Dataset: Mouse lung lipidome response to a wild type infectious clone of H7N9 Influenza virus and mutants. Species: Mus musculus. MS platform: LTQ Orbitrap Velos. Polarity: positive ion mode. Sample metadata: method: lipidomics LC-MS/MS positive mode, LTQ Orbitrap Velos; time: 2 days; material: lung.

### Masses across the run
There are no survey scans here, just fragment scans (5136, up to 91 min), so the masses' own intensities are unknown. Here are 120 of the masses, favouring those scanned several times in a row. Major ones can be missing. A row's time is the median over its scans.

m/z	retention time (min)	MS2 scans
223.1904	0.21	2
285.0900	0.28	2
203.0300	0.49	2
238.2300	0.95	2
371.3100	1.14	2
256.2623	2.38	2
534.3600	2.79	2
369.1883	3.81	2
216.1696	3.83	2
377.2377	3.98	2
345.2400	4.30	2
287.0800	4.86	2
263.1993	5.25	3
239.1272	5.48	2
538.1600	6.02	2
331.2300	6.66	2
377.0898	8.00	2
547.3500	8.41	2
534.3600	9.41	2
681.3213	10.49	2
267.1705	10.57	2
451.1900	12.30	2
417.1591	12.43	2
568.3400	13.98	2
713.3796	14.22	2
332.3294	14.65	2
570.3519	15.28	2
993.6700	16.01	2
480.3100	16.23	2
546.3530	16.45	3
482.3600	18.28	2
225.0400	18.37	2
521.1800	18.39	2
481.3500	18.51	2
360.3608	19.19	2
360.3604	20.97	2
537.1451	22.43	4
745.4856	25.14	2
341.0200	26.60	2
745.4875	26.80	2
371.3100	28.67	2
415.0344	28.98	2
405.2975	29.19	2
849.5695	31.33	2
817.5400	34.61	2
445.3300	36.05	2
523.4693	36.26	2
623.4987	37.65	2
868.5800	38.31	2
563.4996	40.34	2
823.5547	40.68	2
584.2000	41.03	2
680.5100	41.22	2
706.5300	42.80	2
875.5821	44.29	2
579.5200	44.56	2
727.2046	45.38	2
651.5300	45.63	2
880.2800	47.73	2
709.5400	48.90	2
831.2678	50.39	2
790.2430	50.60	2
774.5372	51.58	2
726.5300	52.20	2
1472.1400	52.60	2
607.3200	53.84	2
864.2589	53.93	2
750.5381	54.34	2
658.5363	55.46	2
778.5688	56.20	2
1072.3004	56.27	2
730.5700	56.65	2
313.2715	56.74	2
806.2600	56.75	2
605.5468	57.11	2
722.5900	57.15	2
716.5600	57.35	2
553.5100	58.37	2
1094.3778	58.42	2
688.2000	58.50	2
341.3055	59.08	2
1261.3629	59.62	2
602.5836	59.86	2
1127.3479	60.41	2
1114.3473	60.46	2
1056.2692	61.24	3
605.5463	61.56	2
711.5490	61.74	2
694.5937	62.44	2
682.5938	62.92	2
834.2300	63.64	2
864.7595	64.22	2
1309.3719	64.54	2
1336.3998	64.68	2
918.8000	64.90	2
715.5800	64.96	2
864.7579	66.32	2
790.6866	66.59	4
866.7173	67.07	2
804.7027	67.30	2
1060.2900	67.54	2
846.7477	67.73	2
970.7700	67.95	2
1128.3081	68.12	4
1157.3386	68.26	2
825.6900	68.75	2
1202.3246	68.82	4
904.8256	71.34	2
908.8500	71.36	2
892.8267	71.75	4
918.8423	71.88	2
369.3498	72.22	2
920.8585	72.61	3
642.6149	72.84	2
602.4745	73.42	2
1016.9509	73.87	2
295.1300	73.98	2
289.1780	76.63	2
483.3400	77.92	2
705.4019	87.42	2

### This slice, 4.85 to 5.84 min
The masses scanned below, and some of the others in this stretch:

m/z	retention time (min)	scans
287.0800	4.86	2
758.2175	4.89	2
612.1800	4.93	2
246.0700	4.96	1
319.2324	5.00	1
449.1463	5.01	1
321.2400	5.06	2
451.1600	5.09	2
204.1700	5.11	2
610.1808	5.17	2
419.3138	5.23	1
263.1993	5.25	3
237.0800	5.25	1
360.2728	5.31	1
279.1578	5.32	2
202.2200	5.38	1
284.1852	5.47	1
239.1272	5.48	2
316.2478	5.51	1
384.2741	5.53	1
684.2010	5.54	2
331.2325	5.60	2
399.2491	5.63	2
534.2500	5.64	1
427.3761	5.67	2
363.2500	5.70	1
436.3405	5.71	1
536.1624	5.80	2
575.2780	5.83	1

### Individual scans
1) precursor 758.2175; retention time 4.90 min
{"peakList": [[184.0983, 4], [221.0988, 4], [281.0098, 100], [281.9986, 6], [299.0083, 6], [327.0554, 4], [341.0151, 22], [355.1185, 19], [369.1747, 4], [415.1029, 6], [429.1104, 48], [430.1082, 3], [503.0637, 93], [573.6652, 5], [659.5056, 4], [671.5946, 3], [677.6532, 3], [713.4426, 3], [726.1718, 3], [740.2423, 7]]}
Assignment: Likely siloxane background ion. A better scan would help confirm this. (p = 0.93)

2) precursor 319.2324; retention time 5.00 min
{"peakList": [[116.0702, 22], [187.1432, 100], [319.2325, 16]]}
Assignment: Ion C14H31N4O4+, likely [M+H]+ of C14H30N4O4; structure open. (p = 0.86).
Structure candidates for C14H30N4O4 [M+H]+, most likely first:
COC(=O)NCCCNCCCCNCCCNC(=O)OC (in silico): 20%
something else: 80%
Fragment ions:
319.2325 precursor
187.1432 C9H19N2O2+ (loss of C5H12N2O2)
116.0702 C5H10NO2+

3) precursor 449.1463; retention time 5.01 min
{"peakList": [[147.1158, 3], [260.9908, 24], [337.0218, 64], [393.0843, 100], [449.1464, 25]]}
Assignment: Tentative composition C19H31O8P2+. A better scan would help confirm this. (p = 0.71).
Structure candidates for C19H30O8P2 [M+H]+, most likely first:
CC(C)(C)c1ccc(OP2(=O)OCC3(COP(=O)(O)OC3)CO2)c(C(C)(C)C)c1: 32%
something else: 68%
Fragment ions:
449.1464 precursor
393.0843 C15H23O8P2+ (loss of C4H8)
337.0218 C11H15O8P2+ (loss of C8H16)
260.9908 C5H11O8P2+ (loss of C14H20)

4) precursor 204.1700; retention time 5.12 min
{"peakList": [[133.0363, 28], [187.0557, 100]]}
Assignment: Composition C9H22N3O2+; not identified further. A better scan would help confirm this. Some main peaks are unassigned, so the spectrum may be mixed.

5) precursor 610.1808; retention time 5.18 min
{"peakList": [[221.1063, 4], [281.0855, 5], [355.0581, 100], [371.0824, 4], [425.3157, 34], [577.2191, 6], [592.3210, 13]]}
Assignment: Likely siloxane background ion. A better scan would help confirm this. (p = 0.93)

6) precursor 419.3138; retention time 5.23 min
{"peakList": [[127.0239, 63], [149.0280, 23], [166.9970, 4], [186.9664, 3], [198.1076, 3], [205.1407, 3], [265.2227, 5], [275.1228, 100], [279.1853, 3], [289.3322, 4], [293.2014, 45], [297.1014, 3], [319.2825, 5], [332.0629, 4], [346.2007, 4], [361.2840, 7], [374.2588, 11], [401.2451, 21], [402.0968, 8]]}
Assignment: Tentative composition C26H43O4+. A better scan would help confirm this. Some main peaks are unassigned, so the spectrum may be mixed.

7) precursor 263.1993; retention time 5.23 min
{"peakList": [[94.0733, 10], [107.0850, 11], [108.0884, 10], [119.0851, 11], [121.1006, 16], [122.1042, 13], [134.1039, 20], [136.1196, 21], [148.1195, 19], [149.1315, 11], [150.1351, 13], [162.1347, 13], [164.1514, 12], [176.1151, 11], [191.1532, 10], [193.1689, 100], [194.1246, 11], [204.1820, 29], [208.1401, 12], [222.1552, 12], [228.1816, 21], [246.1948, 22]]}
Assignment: Composition C17H27O2+; not identified further. A better scan would help confirm this. Some main peaks are unassigned, so the spectrum may be mixed.

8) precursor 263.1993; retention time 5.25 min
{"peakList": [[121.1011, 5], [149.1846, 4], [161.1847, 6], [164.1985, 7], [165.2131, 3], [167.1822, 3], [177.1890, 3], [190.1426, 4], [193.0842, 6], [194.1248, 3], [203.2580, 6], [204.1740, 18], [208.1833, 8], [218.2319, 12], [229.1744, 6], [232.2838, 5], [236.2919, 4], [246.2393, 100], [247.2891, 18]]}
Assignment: Composition C17H27O2+; not identified further. A better scan would help confirm this. Some main peaks are unassigned, so the spectrum may be mixed.

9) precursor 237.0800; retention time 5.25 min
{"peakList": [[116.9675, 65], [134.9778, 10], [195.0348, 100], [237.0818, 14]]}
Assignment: Likely inorganic or metal-containing ion. (p = 0.93)

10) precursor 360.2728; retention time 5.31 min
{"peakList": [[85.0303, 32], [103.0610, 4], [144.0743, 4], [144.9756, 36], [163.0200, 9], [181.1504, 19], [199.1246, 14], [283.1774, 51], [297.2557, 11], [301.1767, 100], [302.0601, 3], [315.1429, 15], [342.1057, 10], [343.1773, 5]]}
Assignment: Tentative composition C19H38NO5+. A better scan would help confirm this. Some main peaks are unassigned, so the spectrum may be mixed.

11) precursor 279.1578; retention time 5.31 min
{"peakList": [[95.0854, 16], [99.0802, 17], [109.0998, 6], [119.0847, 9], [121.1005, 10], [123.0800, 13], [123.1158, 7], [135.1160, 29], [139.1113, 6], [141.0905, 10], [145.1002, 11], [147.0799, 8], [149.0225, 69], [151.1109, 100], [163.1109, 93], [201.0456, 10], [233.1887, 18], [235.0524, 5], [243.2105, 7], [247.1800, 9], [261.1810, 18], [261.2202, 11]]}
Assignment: Ion C16H23O4+, likely [M+H]+ of C16H22O4; structure open. (p = 0.94). Class: Benzene and substituted derivatives.
Fragment ions:
163.1109 C11H15O+ (loss of C5H8O3)
151.1109 C10H15O+ (loss of C6H8O3)
149.0225 C8H5O3+ (loss of C8H18O)
147.0799 C10H11O+ (loss of C6H12O3)
145.1002 C11H13+ (loss of C5H10O4)
141.0905 C8H13O2+ (loss of C8H10O2)
139.1113 C9H15O+ (loss of C7H8O3)
135.1160 C10H15+ (loss of C6H8O4)
123.1158 C9H15+ (loss of C7H8O4)
123.0800 C8H11O+ (loss of C8H12O3)
121.1005 C9H13+ (loss of C7H10O4)
119.0847 C9H11+ (loss of C7H12O4)
109.0998 C8H13+ (loss of C8H10O4)
99.0802 C6H11O+ (loss of C10H12O3)
95.0854 C7H11+ (loss of C9H12O4)

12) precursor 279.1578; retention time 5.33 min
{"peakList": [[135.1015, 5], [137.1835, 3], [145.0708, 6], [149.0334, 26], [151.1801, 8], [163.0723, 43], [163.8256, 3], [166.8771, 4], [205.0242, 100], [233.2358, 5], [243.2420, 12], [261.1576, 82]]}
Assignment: Composition C16H23O4+; not identified further. A better scan would help confirm this. Some main peaks are unassigned, so the spectrum may be mixed.

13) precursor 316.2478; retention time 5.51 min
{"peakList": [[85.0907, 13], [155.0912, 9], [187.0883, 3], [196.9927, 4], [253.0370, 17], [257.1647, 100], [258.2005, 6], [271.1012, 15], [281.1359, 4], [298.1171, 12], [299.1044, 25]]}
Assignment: Tentative composition C17H34NO4+. A better scan would help confirm this. Some main peaks are unassigned, so the spectrum may be mixed.

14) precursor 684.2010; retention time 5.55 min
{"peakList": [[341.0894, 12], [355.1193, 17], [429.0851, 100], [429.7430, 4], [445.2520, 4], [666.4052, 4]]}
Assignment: Likely siloxane background ion. A better scan would help confirm this. (p = 0.93)

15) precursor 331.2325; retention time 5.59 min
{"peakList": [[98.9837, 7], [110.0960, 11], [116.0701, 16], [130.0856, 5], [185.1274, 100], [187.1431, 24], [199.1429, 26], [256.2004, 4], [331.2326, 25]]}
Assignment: Candidate ion formulas, none certain: C15H31N4O4+ 0.21. By mass alone: 116.0701 C5H10NO2+, 110.0960 C7H12N+.

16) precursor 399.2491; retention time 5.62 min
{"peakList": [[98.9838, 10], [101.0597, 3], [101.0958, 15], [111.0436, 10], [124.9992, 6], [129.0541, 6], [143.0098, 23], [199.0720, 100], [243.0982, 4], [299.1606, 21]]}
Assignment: Formula C18H39O7P, ion [M+H]+. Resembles Tri(butoxyethyl)phosphate (CCCCOCCOP(=O)(OCCOCCCC)OCCOCCCC) but not peak for peak; possibly an isomer. Compound class: Organic acids and derivatives > Organic phosphoric acids and derivatives.
Fragment ions:
299.1606 C12H28O6P+ (loss of C6H12O)
243.0982 C8H20O6P+ (loss of C10H20O)
199.0720 C6H16O5P+
143.0098 C2H8O5P+
124.9992 C2H6O4P+

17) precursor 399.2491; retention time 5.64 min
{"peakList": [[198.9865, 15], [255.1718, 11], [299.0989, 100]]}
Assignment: Composition C18H40O7P+; not identified further. A better scan would help confirm this. Some main peaks are unassigned, so the spectrum may be mixed.

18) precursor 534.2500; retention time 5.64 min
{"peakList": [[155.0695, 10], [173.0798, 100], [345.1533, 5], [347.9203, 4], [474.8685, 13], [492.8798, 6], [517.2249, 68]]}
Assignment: Ion C24H40NO12+, likely [M+NH4]+ of C24H36O12; structure open. (p = 0.90).
Structure candidates for C24H36O12 [M+NH4]+, most likely first:
O=C1CCCCC(=O)OCCOC(=O)CCCCC(=O)OCCOC(=O)CCCCC(=O)OCCO1 (in silico): 22%
something else: 78%
Fragment ions:
517.2249 C24H37O12+ (loss of NH3)
345.1533 C16H25O8+ (loss of C8H15NO4)
173.0798 C8H13O4+
155.0695 C8H11O3+

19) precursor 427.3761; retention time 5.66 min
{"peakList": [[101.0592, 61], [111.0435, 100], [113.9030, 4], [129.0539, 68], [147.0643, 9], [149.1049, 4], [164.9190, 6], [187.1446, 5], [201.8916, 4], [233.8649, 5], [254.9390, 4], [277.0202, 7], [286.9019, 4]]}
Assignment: Ion C26H51O4+, likely [M+H]+ of C26H50O4; structure open. (p = 0.98). Class: Fatty Acyls.
Structure candidates for C26H50O4 [M+H]+, most likely first:
bis(8-methylnonyl) hexanedioate, CC(C)CCCCCCCOC(=O)CCCCC(=O)OCCCCCCCC(C)C: 21%
didecyl hexanedioate, CCCCCCCCCCOC(=O)CCCCC(=O)OCCCCCCCCCC: 8%
bis(5-methyl-2-propan-2-ylhexyl) hexanedioate, CC(C)CCC(COC(=O)CCCCC(=O)OCC(CCC(C)C)C(C)C)C(C)C: 3%
something else: 68%
Fragment ions:
147.0643 C6H11O4+
129.0539 C6H9O3+
111.0435 C6H7O2+
101.0592 C5H9O2+

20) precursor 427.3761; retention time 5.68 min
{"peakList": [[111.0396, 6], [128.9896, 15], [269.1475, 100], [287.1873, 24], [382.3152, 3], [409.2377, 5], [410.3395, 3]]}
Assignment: Composition C26H51O4+; not identified further. A better scan would help confirm this. Some main peaks are unassigned, so the spectrum may be mixed.

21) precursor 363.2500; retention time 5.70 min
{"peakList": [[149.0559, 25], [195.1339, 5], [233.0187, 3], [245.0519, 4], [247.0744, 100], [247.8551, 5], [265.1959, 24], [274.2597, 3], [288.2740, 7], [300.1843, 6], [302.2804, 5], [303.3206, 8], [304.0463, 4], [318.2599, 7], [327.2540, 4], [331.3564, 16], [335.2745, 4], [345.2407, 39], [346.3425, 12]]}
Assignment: Tentative composition C22H35O4+. Some main peaks are unassigned, so the spectrum may be mixed.

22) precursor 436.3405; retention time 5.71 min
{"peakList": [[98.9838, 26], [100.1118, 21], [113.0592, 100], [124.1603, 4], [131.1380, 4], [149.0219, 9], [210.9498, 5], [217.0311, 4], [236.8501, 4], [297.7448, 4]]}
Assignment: Candidate ion formulas, none certain: C26H46NO4+ 0.21. By mass alone: 113.0592 C6H9O2+, 100.1118 C6H14N+.

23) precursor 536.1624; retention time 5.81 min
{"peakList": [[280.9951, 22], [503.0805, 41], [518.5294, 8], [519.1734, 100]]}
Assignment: Likely siloxane background ion. A better scan would help confirm this. (p = 0.93)

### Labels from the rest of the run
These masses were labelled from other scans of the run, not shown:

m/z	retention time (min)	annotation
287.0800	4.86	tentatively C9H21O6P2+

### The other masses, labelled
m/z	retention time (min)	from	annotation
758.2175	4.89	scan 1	probably a siloxane background ion
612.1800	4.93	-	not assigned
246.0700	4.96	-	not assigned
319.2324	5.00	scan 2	probably C14H30N4O4 [M+H]+
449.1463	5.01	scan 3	tentatively C19H31O8P2+
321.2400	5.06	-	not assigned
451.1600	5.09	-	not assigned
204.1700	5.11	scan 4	probably C9H22N3O2+ (the spectrum may be mixed)
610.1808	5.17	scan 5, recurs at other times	probably a siloxane background ion (perhaps background, or a peak's tail)
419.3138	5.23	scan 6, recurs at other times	tentatively C26H43O4+ (the spectrum may be mixed) (perhaps background, or a peak's tail)
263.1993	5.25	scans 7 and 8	probably C17H27O2+ (the spectrum may be mixed)
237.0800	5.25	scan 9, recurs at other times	probably an inorganic or metal-containing ion (perhaps background, or a peak's tail)
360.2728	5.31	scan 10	tentatively C19H38NO5+ (the spectrum may be mixed)
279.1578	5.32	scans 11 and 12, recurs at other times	probably C16H22O4 [M+H]+ (perhaps background, or a peak's tail)
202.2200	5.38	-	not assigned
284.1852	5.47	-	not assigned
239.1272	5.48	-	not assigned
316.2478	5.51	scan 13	tentatively C17H34NO4+ (the spectrum may be mixed)
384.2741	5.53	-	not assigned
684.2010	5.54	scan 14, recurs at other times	probably a siloxane background ion (perhaps background, or a peak's tail)
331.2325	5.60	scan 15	not assigned
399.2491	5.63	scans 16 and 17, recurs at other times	tentatively Tri(butoxyethyl)phosphate or an isomer, C18H39O7P [M+H]+, usually a lab contaminant (perhaps background, or a peak's tail)
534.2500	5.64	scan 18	probably C24H36O12 [M+NH4]+
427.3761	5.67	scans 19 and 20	probably C26H50O4 [M+H]+
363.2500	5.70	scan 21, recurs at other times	tentatively C22H35O4+ (the spectrum may be mixed) (perhaps background, or a peak's tail)
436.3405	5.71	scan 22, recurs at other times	not assigned (perhaps background, or a peak's tail)
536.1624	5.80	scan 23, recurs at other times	probably a siloxane background ion (perhaps background, or a peak's tail)
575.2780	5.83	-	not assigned